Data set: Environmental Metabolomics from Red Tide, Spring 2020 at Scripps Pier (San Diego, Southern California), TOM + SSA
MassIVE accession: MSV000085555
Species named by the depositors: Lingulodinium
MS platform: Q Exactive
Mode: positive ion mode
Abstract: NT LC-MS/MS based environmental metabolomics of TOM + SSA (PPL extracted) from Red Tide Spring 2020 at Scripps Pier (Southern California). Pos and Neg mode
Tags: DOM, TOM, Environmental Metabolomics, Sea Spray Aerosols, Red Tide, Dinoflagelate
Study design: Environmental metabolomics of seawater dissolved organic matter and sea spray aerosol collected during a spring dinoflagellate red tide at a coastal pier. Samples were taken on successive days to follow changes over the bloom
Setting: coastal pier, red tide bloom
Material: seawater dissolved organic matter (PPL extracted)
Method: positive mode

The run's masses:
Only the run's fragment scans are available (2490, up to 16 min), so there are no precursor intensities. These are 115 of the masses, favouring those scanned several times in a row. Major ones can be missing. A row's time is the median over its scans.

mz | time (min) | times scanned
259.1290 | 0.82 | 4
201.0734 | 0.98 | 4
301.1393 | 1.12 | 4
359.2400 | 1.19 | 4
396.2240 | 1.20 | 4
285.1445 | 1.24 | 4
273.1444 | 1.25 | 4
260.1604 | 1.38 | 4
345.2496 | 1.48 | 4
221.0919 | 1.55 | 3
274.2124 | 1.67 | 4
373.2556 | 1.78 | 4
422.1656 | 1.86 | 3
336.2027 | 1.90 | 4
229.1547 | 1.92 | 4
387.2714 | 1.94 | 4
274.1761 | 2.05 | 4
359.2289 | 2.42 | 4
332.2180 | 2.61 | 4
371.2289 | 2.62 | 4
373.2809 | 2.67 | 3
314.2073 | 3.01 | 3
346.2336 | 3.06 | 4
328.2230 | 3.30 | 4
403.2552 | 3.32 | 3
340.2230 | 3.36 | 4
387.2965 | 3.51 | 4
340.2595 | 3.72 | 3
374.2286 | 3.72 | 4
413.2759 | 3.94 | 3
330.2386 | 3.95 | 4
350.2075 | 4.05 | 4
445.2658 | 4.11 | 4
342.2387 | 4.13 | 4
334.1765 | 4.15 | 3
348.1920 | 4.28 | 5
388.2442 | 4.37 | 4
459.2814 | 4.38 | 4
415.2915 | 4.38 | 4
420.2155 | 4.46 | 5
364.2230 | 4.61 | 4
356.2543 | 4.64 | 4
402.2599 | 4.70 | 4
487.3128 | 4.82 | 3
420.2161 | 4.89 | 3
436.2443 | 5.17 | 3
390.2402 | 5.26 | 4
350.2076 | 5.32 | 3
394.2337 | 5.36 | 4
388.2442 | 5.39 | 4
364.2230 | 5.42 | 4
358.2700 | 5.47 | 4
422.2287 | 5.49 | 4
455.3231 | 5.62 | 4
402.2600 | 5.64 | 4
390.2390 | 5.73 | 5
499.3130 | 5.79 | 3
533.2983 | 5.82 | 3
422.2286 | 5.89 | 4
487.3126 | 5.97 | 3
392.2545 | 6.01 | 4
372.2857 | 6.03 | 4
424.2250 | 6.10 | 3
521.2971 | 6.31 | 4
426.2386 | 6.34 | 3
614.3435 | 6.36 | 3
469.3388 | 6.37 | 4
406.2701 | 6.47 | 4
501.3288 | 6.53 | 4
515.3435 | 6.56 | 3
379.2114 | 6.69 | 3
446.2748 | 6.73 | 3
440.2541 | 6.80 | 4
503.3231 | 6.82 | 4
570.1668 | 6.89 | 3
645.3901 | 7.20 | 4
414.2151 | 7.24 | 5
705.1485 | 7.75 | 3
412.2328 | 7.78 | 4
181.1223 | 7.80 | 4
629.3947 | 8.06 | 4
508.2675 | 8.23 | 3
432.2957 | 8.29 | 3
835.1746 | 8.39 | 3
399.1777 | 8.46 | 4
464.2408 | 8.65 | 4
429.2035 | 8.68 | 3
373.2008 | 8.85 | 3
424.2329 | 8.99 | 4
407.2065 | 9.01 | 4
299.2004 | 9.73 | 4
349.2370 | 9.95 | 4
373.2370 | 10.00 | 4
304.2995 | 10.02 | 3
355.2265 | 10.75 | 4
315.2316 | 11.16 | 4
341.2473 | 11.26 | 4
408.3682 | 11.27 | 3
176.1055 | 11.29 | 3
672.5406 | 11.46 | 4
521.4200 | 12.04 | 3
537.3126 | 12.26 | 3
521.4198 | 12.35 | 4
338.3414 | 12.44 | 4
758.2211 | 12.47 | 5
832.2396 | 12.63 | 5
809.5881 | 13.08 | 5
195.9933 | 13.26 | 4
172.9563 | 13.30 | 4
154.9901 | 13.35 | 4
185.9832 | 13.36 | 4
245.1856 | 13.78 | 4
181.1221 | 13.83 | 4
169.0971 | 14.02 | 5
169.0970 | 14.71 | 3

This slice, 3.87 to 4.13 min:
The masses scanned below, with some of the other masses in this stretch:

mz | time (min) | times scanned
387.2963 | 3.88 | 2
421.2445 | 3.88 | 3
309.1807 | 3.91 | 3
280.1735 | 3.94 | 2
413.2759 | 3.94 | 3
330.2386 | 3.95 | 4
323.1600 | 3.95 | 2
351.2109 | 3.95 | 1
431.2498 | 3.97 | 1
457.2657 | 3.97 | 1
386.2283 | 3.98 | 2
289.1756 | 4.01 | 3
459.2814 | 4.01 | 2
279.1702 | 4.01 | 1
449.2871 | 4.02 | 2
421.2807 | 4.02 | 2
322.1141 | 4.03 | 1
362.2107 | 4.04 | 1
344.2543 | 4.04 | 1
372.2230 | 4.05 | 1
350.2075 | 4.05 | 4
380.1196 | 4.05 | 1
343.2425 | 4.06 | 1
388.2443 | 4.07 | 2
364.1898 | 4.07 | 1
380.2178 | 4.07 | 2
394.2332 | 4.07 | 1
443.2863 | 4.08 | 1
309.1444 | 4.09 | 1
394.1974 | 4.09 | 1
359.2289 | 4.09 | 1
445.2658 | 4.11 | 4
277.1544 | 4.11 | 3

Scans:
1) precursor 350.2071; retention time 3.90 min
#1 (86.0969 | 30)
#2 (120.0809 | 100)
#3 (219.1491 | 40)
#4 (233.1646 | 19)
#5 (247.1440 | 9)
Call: Likely formula C18H27N3O4 ([M+H]+, ion C18H28N3O4+).
Peak assignments: 86.0969 C5H12N+; 219.1491 C13H19N2O+; 233.1646 C14H21N2O+; 247.1440 C14H19N2O2+
Structure candidates for C18H27N3O4 [M+H]+, most likely first: Leu-Phe-Ala, CC(C)CC(N)C(=O)NC(Cc1ccccc1)C(=O)NC(C)C(=O)O: 0.06; Phe-Leu-Ala, CC(C)CC(NC(=O)C(N)Cc1ccccc1)C(=O)NC(C)C(=O)O: 0.04; other: 0.90

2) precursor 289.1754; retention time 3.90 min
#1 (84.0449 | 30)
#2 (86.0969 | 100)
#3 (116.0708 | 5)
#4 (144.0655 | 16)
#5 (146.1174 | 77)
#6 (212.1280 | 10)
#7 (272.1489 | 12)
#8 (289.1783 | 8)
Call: Likely formula C13H24N2O5 ([M+H]+, ion C13H25N2O5+). Likely class: Carboxylic acids and derivatives.
Peak assignments: 84.0449 C4H6NO+; 86.0969 C5H12N+; 116.0708 C5H10NO2+; 144.0655 C6H10NO3+; 146.1174 C7H16NO2+; 212.1280 C11H18NO3+; 272.1489 C13H22NO5+; 289.1783 C13H25N2O5+ precursor
Structure candidates for C13H24N2O5 [M+H]+, most likely first: COC(=O)C(N)CCC(=O)NC(CC(C)C)C(=O)OC (in silico): 0.13; other: 0.87

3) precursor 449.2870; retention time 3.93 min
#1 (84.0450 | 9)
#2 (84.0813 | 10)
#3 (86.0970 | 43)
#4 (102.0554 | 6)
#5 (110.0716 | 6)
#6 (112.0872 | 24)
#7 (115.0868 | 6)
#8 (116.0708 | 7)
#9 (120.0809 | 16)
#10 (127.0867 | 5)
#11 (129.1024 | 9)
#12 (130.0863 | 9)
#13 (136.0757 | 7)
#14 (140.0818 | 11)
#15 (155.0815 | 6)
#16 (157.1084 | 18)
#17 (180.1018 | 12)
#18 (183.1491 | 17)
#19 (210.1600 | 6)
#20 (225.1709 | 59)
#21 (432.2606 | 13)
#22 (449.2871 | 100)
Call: Likely formula C22H36N6O4 ([M+H]+, ion C22H37N6O4+). Likely class: Polypeptides.
Peak assignments: 84.0450 C4H6NO+; 84.0813 C5H10N+; 86.0970 C5H12N+; 102.0554 C4H8NO2+; 110.0716 C5H8N3+; 112.0872 C5H10N3+; 115.0868 C5H11N2O+; 116.0708 C5H10NO2+; 127.0867 C6H11N2O+; 129.1024 C6H13N2O+; 130.0863 C6H12NO2+; 136.0757 C8H10NO+; 140.0818 C6H10N3O+; 155.0815 C7H11N2O2+; 157.1084 C6H13N4O+; 180.1018 C10H14NO2+; 183.1491 C10H19N2O+; 210.1600 C11H20N3O+; 225.1709 C11H21N4O+; 432.2606 C22H34N5O4+; 449.2871 C22H37N6O4+ precursor

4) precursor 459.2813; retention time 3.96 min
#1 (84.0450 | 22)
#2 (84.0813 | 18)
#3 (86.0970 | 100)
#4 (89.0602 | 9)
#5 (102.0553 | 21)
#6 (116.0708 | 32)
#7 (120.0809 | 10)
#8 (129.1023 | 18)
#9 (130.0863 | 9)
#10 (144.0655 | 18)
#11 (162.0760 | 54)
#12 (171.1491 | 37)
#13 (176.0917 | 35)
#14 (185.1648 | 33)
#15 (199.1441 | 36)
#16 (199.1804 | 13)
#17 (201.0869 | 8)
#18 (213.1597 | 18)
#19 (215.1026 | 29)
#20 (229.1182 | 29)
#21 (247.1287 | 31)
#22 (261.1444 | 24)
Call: Ion formula probably C21H39N4O7+.
Peak assignments: 84.0450 C4H6NO+; 84.0813 C5H10N+; 86.0970 C5H12N+; 89.0602 C4H9O2+; 102.0553 C4H8NO2+; 116.0708 C5H10NO2+; 129.1023 C6H13N2O+; 130.0863 C6H12NO2+; 144.0655 C6H10NO3+; 162.0760 C6H12NO4+; 171.1491 C9H19N2O+; 176.0917 C7H14NO4+; 185.1648 C10H21N2O+; 199.1441 C10H19N2O2+; 199.1804 C11H23N2O+; 201.0869 C8H13N2O4+; 213.1597 C11H21N2O2+; 215.1026 C9H15N2O4+; 229.1182 C10H17N2O4+; 247.1287 C10H19N2O5+; 261.1444 C11H21N2O5+

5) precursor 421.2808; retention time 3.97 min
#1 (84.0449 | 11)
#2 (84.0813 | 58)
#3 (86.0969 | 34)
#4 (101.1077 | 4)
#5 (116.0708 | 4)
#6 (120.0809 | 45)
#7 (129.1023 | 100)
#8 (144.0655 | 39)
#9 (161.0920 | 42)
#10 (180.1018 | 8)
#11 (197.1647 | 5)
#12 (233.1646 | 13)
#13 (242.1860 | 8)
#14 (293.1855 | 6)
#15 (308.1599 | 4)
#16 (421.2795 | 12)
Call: Likely formula C22H36N4O4 ([M+H]+, ion C22H37N4O4+). Likely class: Polypeptides.
Peak assignments: 84.0449 C4H6NO+; 84.0813 C5H10N+; 86.0969 C5H12N+; 101.1077 C5H13N2+; 116.0708 C5H10NO2+; 129.1023 C6H13N2O+; 144.0655 C6H10NO3+; 161.0920 C6H13N2O3+; 180.1018 C10H14NO2+; 197.1647 C11H21N2O+; 233.1646 C14H21N2O+; 242.1860 C12H24N3O2+; 421.2795 C22H37N4O4+ precursor
Structure candidates for C22H36N4O4 [M+H]+, most likely first: COC(=O)C(Cc1ccccc1)NC(=O)C(CC(C)C)NC(=O)C(N)CCCCN (in silico): 0.07; COC(=O)C(CC(C)C)NC(=O)C(Cc1ccccc1)NC(=O)C(N)CCCCN (in silico): 0.03; other: 0.90

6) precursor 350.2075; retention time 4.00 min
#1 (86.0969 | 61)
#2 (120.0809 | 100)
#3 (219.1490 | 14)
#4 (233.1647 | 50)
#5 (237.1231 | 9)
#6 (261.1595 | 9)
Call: Likely formula C18H27N3O4 ([M+H]+, ion C18H28N3O4+).
Peak assignments: 86.0969 C5H12N+; 219.1490 C13H19N2O+; 233.1647 C14H21N2O+; 237.1231 C12H17N2O3+; 261.1595 C15H21N2O2+
Structure candidates for C18H27N3O4 [M+H]+, most likely first: Leu-Phe-Ala, CC(C)CC(N)C(=O)NC(Cc1ccccc1)C(=O)NC(C)C(=O)O: 0.06; Phe-Leu-Ala, CC(C)CC(NC(=O)C(N)Cc1ccccc1)C(=O)NC(C)C(=O)O: 0.04; other: 0.90

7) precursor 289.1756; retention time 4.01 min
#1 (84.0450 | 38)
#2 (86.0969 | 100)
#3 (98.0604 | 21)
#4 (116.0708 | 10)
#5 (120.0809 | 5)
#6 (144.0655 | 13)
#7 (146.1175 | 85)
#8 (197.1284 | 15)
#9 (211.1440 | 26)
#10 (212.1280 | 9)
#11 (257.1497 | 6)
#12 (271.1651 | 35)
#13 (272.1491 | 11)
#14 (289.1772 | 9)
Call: Likely formula C13H24N2O5 ([M+H]+, ion C13H25N2O5+). Likely class: Carboxylic acids and derivatives.
Peak assignments: 84.0450 C4H6NO+; 86.0969 C5H12N+; 98.0604 C5H8NO+; 116.0708 C5H10NO2+; 144.0655 C6H10NO3+; 146.1175 C7H16NO2+; 197.1284 C10H17N2O2+; 211.1440 C11H19N2O2+; 212.1280 C11H18NO3+; 257.1497 C12H21N2O4+; 271.1651 C13H23N2O4+; 272.1491 C13H22NO5+; 289.1772 C13H25N2O5+ precursor

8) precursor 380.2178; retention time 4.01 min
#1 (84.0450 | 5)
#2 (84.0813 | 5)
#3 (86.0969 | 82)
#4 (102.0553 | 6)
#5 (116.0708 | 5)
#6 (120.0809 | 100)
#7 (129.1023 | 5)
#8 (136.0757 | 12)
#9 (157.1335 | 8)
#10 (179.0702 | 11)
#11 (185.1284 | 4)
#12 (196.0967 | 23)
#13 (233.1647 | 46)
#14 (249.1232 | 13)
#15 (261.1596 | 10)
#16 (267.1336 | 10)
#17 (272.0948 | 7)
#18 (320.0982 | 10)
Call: Likely formula C19H29N3O5 ([M+H]+, ion C19H30N3O5+). Likely class: Polypeptides.
Peak assignments: 84.0450 C4H6NO+; 84.0813 C5H10N+; 86.0969 C5H12N+; 102.0553 C4H8NO2+; 116.0708 C5H10NO2+; 129.1023 C6H13N2O+; 136.0757 C8H10NO+; 157.1335 C8H17N2O+; 179.0702 C10H11O3+; 185.1284 C9H17N2O2+; 196.0967 C10H14NO3+; 233.1647 C14H21N2O+; 249.1232 C13H17N2O3+; 261.1596 C15H21N2O2+; 267.1336 C13H19N2O4+

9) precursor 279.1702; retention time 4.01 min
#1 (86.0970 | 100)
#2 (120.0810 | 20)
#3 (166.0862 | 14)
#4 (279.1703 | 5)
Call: [M+H]+ of C15H22N2O3; a weak lead is H-Leu-Phe-OH, CC(C)CC(N)C(=O)NC(Cc1ccccc1)C(=O)O or something close to it.
Peak assignments: 86.0970 C5H12N+; 166.0862 C9H12NO2+; 279.1703 C15H23N2O3+ precursor

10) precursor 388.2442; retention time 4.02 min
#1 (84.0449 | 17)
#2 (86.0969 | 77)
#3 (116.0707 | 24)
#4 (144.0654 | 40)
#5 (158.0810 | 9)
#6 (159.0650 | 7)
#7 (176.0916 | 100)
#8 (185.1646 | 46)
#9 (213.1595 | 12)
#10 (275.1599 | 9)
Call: Likely formula C18H33N3O6 ([M+H]+, ion C18H34N3O6+). Likely class: Polypeptides.
Peak assignments: 84.0449 C4H6NO+; 86.0969 C5H12N+; 116.0707 C5H10NO2+; 144.0654 C6H10NO3+; 158.0810 C7H12NO3+; 159.0650 C7H11O4+; 176.0916 C7H14NO4+; 185.1646 C10H21N2O+; 213.1595 C11H21N2O2+; 275.1599 C12H23N2O5+

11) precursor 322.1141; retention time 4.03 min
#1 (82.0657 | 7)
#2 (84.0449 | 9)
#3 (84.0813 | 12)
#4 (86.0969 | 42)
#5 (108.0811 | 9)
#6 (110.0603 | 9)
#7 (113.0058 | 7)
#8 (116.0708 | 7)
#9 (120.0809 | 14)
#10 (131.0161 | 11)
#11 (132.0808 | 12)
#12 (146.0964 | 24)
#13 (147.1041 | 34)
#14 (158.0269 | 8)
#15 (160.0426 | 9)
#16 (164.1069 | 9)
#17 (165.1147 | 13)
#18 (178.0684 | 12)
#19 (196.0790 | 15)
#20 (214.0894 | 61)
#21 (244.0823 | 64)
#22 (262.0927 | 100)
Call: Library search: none. Tentative formulas, best first: C13H24NO4S2+, score 0.85. The first would be C13H23NO4S2 as [M+H]+. Assuming C13H24NO4S2+: fragments: 262.0927 C11H20NO2S2+, 244.0823 C11H18NOS2+, 214.0894 C10H16NO2S+, 196.0790 C10H14NOS+, 178.0684 C10H12NS+, 164.1069 C10H14NO+, 160.0426 C6H10NO2S+, 158.0269 C6H8NO2S+, 146.0964 C10H12N+, 132.0808 C9H10N+, 131.0161 C5H7O2S+, 116.0708 C5H10NO2+, 113.0058 C5H5OS+, 110.0603 C6H8NO+, 108.0811 C7H10N+, 86.0969 C5H12N+, 84.0813 C5H10N+, 84.0449 C4H6NO+, 82.0657 C5H8N+. Losses from the precursor: C2H4O2 to 262.0927.

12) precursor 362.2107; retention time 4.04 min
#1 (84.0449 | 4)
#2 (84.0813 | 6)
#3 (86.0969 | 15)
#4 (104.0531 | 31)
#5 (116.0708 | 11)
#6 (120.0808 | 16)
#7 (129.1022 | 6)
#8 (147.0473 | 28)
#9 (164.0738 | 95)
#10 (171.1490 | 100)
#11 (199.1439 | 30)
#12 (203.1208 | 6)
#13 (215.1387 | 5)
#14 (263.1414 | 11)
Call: Likely formula C16H31N3O4S ([M+H]+, ion C16H32N3O4S+).
Peak assignments: 84.0449 C4H6NO+; 84.0813 C5H10N+; 86.0969 C5H12N+; 104.0531 C4H10NS+; 116.0708 C5H10NO2+; 129.1022 C6H13N2O+; 147.0473 C6H11O2S+; 164.0738 C6H14NO2S+; 171.1490 C9H19N2O+; 199.1439 C10H19N2O2+; 203.1208 C9H19N2OS+; 215.1387 C10H19N2O3+

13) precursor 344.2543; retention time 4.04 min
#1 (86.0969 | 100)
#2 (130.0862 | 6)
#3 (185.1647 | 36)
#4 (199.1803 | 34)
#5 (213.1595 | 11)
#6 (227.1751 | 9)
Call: [M+H]+ of C17H33N3O4; a weak lead is Val-Leu-Ile, CCC(C)C(NC(=O)C(CC(C)C)NC(=O)C(N)C(C)C)C(=O)O or something close to it. Likely class: Polypeptides.
Peak assignments: 86.0969 C5H12N+; 130.0862 C6H12NO2+; 185.1647 C10H21N2O+; 199.1803 C11H23N2O+; 213.1595 C11H21N2O2+; 227.1751 C12H23N2O2+

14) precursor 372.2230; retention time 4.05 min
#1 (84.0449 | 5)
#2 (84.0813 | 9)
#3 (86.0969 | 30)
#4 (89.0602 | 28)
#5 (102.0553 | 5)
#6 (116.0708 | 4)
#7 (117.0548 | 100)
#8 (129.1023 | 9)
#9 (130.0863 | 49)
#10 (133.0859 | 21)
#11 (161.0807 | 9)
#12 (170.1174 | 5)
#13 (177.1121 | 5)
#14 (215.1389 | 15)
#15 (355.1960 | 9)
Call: Composition C15H34NO9+; not identified further. Likely class: Carboxylic acids and derivatives.
Peak assignments: 89.0602 C4H9O2+; 117.0548 C5H9O3+; 133.0859 C6H13O3+; 161.0807 C7H13O4+; 170.1174 C9H16NO2+; 177.1121 C8H17O4+; 355.1960 C15H31O9+

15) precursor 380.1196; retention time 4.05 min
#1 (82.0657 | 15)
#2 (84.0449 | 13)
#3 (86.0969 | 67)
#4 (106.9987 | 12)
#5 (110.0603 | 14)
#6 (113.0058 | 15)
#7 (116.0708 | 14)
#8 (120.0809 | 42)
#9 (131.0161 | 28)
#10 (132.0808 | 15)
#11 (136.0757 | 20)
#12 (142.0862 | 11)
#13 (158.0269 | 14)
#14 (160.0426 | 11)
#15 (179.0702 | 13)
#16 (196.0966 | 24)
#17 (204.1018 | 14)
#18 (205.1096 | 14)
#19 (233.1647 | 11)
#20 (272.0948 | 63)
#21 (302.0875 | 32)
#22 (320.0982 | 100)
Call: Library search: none. No confident formula. Losses from the precursor: C2H4O2 to 320.0982. By mass alone: 142.0862 C7H12NO2+, 136.0757 C8H10NO+, 132.0808 C9H10N+, 116.0708 C5H10NO2+, 110.0603 C6H8NO+, 86.0969 C5H12N+, 84.0449 C4H6NO+, 82.0657 C5H8N+.

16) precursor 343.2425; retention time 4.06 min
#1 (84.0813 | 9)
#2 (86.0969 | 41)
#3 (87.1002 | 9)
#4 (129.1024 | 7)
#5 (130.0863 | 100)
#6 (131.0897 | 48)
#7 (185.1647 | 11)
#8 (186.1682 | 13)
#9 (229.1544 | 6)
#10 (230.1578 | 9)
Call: Likely formula C17H31N3O4 ([M+H]+, ion C17H32N3O4+). The selected precursor is its M+1 isotope peak.

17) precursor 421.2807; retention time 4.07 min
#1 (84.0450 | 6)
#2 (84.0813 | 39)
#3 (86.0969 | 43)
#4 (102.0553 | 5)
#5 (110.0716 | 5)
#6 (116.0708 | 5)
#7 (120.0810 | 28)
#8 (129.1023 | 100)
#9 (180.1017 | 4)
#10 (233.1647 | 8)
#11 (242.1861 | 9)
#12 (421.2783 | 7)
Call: Likely formula C22H36N4O4 ([M+H]+, ion C22H37N4O4+). Likely class: Polypeptides.
Peak assignments: 84.0450 C4H6NO+; 84.0813 C5H10N+; 86.0969 C5H12N+; 102.0553 C4H8NO2+; 110.0716 C5H8N3+; 116.0708 C5H10NO2+; 129.1023 C6H13N2O+; 180.1017 C10H14NO2+; 233.1647 C14H21N2O+; 242.1861 C12H24N3O2+; 421.2783 C22H37N4O4+ precursor
Structure candidates for C22H36N4O4 [M+H]+, most likely first: COC(=O)C(Cc1ccccc1)NC(=O)C(CC(C)C)NC(=O)C(N)CCCCN (in silico): 0.07; COC(=O)C(CC(C)C)NC(=O)C(Cc1ccccc1)NC(=O)C(N)CCCCN (in silico): 0.03; other: 0.90

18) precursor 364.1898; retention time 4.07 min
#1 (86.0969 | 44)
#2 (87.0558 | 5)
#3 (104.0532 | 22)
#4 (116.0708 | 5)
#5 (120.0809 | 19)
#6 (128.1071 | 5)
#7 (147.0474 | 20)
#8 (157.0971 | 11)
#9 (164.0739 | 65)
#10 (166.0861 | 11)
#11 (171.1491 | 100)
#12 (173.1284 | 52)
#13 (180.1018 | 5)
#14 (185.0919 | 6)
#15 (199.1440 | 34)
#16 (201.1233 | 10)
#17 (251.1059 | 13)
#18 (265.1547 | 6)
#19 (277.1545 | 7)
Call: Ion formula probably C15H30N3O5S+. The call may need more than this one scan.
Peak assignments: 86.0969 C5H12N+; 87.0558 C3H7N2O+; 104.0532 C4H10NS+; 116.0708 C5H10NO2+; 128.1071 C7H14NO+; 147.0474 C6H11O2S+; 157.0971 C7H13N2O2+; 164.0739 C6H14NO2S+; 166.0861 C9H12NO2+; 171.1491 C9H19N2O+; 173.1284 C8H17N2O2+; 180.1018 C10H14NO2+; 185.0919 C8H13N2O3+; 199.1440 C10H19N2O2+; 201.1233 C9H17N2O3+; 251.1059 C9H19N2O4S+; 265.1547 C14H21N2O3+; 277.1545 C15H21N2O3+

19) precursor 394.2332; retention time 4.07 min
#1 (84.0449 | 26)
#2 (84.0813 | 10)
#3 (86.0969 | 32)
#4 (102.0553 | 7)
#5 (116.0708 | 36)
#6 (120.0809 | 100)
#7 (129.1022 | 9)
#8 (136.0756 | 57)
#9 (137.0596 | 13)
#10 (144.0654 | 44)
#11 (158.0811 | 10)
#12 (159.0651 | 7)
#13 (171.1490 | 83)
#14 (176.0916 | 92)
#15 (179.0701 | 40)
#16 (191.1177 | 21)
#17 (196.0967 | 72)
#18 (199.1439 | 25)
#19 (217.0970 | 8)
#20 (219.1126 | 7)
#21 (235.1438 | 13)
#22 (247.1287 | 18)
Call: Likely formula C20H31N3O5 ([M+H]+, ion C20H32N3O5+).
Peak assignments: 84.0449 C4H6NO+; 84.0813 C5H10N+; 86.0969 C5H12N+; 102.0553 C4H8NO2+; 116.0708 C5H10NO2+; 129.1022 C6H13N2O+; 136.0756 C8H10NO+; 137.0596 C8H9O2+; 144.0654 C6H10NO3+; 158.0811 C7H12NO3+; 159.0651 C7H11O4+; 171.1490 C9H19N2O+; 176.0916 C7H14NO4+; 179.0701 C10H11O3+; 191.1177 C11H15N2O+; 196.0967 C10H14NO3+; 199.1439 C10H19N2O2+; 217.0970 C12H13N2O2+; 219.1126 C12H15N2O2+; 235.1438 C13H19N2O2+; 247.1287 C10H19N2O5+

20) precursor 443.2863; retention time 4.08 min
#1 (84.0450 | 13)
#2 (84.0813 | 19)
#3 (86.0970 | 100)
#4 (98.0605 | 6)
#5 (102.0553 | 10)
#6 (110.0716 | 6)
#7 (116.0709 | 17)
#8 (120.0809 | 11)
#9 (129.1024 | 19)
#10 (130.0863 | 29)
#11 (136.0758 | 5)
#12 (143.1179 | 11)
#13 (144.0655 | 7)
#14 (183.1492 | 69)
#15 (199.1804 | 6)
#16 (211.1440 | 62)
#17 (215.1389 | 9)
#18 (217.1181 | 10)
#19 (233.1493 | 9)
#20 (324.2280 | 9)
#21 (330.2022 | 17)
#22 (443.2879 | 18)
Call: Likely formula C21H38N4O6 ([M+H]+, ion C21H39N4O6+). Likely class: Polypeptides.
Peak assignments: 84.0450 C4H6NO+; 84.0813 C5H10N+; 86.0970 C5H12N+; 98.0605 C5H8NO+; 102.0553 C4H8NO2+; 110.0716 C5H8N3+; 116.0709 C5H10NO2+; 129.1024 C6H13N2O+; 130.0863 C6H12NO2+; 136.0758 C8H10NO+; 143.1179 C7H15N2O+; 144.0655 C6H10NO3+; 183.1492 C10H19N2O+; 199.1804 C11H23N2O+; 211.1440 C11H19N2O2+; 215.1389 C10H19N2O3+; 217.1181 C9H17N2O4+; 233.1493 C10H21N2O4+; 324.2280 C17H30N3O3+; 330.2022 C15H28N3O5+; 443.2879 C21H39N4O6+ precursor
Structure candidates for C21H38N4O6 [M+H]+, most likely first: CC(C)CC(N)C(=O)N1CCCC1C(=O)NC(CC(C)C)C(=O)NC(C(=O)O)C(C)O (in silico): 0.04; CCC(C)C(N)C(=O)N1CCCC1C(=O)NC(C(=O)NC(C(=O)O)C(C)O)C(C)CC (in silico): 0.03; CCC(C)C(N)C(=O)N1CCCC1C(=O)NC(CC(C)C)C(=O)NC(C(=O)O)C(C)O (in silico): 0.03; other: 0.90

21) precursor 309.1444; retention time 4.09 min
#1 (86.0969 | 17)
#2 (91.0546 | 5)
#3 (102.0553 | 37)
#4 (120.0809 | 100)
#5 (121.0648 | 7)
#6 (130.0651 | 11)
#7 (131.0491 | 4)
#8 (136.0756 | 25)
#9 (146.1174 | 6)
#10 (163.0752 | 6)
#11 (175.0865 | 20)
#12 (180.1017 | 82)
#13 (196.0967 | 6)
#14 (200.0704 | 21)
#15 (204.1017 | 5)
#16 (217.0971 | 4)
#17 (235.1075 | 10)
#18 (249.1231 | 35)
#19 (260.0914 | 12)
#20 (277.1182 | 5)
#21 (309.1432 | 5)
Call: Likely formula C15H20N2O5 ([M+H]+, ion C15H21N2O5+). Likely class: Carboxylic acids and derivatives.
Peak assignments: 86.0969 C5H12N+; 91.0546 C7H7+; 102.0553 C4H8NO2+; 121.0648 C8H9O+; 130.0651 C9H8N+; 131.0491 C9H7O+; 136.0756 C8H10NO+; 146.1174 C7H16NO2+; 163.0752 C10H11O2+; 175.0865 C10H11N2O+; 180.1017 C10H14NO2+; 196.0967 C10H14NO3+; 200.0704 C12H10NO2+; 204.1017 C12H14NO2+; 217.0971 C12H13N2O2+; 235.1075 C12H15N2O3+; 249.1231 C13H17N2O3+; 260.0914 C14H14NO4+; 277.1182 C14H17N2O4+; 309.1432 C15H21N2O5+ precursor
Structure candidates for C15H20N2O5 [M+H]+, most likely first: COC(=O)CC(N)C(=O)NC(Cc1ccccc1)C(=O)OC: 0.49; other: 0.51

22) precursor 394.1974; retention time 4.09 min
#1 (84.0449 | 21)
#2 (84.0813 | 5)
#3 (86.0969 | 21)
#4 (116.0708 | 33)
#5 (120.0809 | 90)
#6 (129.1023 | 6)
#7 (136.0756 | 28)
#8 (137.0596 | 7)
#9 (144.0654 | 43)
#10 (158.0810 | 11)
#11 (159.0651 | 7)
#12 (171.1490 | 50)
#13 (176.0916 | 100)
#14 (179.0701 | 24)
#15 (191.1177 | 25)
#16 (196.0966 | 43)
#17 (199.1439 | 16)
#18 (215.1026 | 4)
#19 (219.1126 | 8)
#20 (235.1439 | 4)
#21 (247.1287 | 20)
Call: Likely formula C19H27N3O6 ([M+H]+, ion C19H28N3O6+).
Peak assignments: 84.0449 C4H6NO+; 84.0813 C5H10N+; 86.0969 C5H12N+; 116.0708 C5H10NO2+; 129.1023 C6H13N2O+; 136.0756 C8H10NO+; 137.0596 C8H9O2+; 144.0654 C6H10NO3+; 158.0810 C7H12NO3+; 159.0651 C7H11O4+; 171.1490 C9H19N2O+; 176.0916 C7H14NO4+; 179.0701 C10H11O3+; 191.1177 C11H15N2O+; 196.0966 C10H14NO3+; 199.1439 C10H19N2O2+; 215.1026 C9H15N2O4+; 219.1126 C12H15N2O2+; 235.1439 C13H19N2O2+; 247.1287 C10H19N2O5+

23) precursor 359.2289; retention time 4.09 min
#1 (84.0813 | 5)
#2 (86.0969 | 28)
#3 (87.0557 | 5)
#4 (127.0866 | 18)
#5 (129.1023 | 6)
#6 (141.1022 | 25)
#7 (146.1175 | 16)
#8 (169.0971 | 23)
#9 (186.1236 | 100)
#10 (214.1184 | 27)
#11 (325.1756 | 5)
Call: Likely formula C16H30N4O5 ([M+H]+, ion C16H31N4O5+). Likely class: Polypeptides.
Peak assignments: 84.0813 C5H10N+; 86.0969 C5H12N+; 87.0557 C3H7N2O+; 127.0866 C6H11N2O+; 129.1023 C6H13N2O+; 141.1022 C7H13N2O+; 146.1175 C7H16NO2+; 169.0971 C8H13N2O2+; 186.1236 C8H16N3O2+; 214.1184 C9H16N3O3+

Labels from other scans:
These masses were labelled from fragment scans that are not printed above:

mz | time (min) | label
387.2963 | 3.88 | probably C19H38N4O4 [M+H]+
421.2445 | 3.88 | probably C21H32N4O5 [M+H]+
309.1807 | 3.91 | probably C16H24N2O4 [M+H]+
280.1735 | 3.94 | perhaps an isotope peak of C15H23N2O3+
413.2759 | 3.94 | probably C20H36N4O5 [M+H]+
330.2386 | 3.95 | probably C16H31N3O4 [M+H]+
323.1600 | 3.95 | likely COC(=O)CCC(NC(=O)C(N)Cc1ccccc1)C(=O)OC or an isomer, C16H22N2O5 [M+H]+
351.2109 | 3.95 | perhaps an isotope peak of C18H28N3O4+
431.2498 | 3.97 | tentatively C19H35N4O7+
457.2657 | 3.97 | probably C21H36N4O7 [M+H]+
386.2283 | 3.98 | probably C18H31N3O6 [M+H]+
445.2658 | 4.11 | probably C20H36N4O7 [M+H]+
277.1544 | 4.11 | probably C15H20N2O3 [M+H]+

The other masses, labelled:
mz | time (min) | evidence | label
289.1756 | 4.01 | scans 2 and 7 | probably C13H24N2O5 [M+H]+
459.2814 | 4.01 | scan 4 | tentatively C21H39N4O7+
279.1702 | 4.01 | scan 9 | tentatively H-Leu-Phe-OH or an isomer, C15H22N2O3 [M+H]+
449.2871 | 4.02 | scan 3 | probably C22H36N6O4 [M+H]+
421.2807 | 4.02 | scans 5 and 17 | probably C22H36N4O4 [M+H]+
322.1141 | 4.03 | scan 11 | not assigned
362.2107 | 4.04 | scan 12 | probably C16H31N3O4S [M+H]+
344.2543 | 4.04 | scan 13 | tentatively Val-Leu-Ile or an isomer, C17H33N3O4 [M+H]+
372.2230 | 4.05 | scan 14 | C15H34NO9+
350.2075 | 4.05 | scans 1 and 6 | probably C18H27N3O4 [M+H]+
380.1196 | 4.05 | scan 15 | not assigned
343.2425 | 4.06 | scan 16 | perhaps an isotope peak of C17H32N3O4+
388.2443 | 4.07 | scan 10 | probably C18H33N3O6 [M+H]+
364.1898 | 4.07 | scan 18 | tentatively C15H30N3O5S+
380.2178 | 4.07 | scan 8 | probably C19H29N3O5 [M+H]+
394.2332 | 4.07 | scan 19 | probably C20H31N3O5 [M+H]+
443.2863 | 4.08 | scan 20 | probably C21H38N4O6 [M+H]+
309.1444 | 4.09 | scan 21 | probably C15H20N2O5 [M+H]+
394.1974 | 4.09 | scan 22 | probably C19H27N3O6 [M+H]+
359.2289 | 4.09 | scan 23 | probably C16H30N4O5 [M+H]+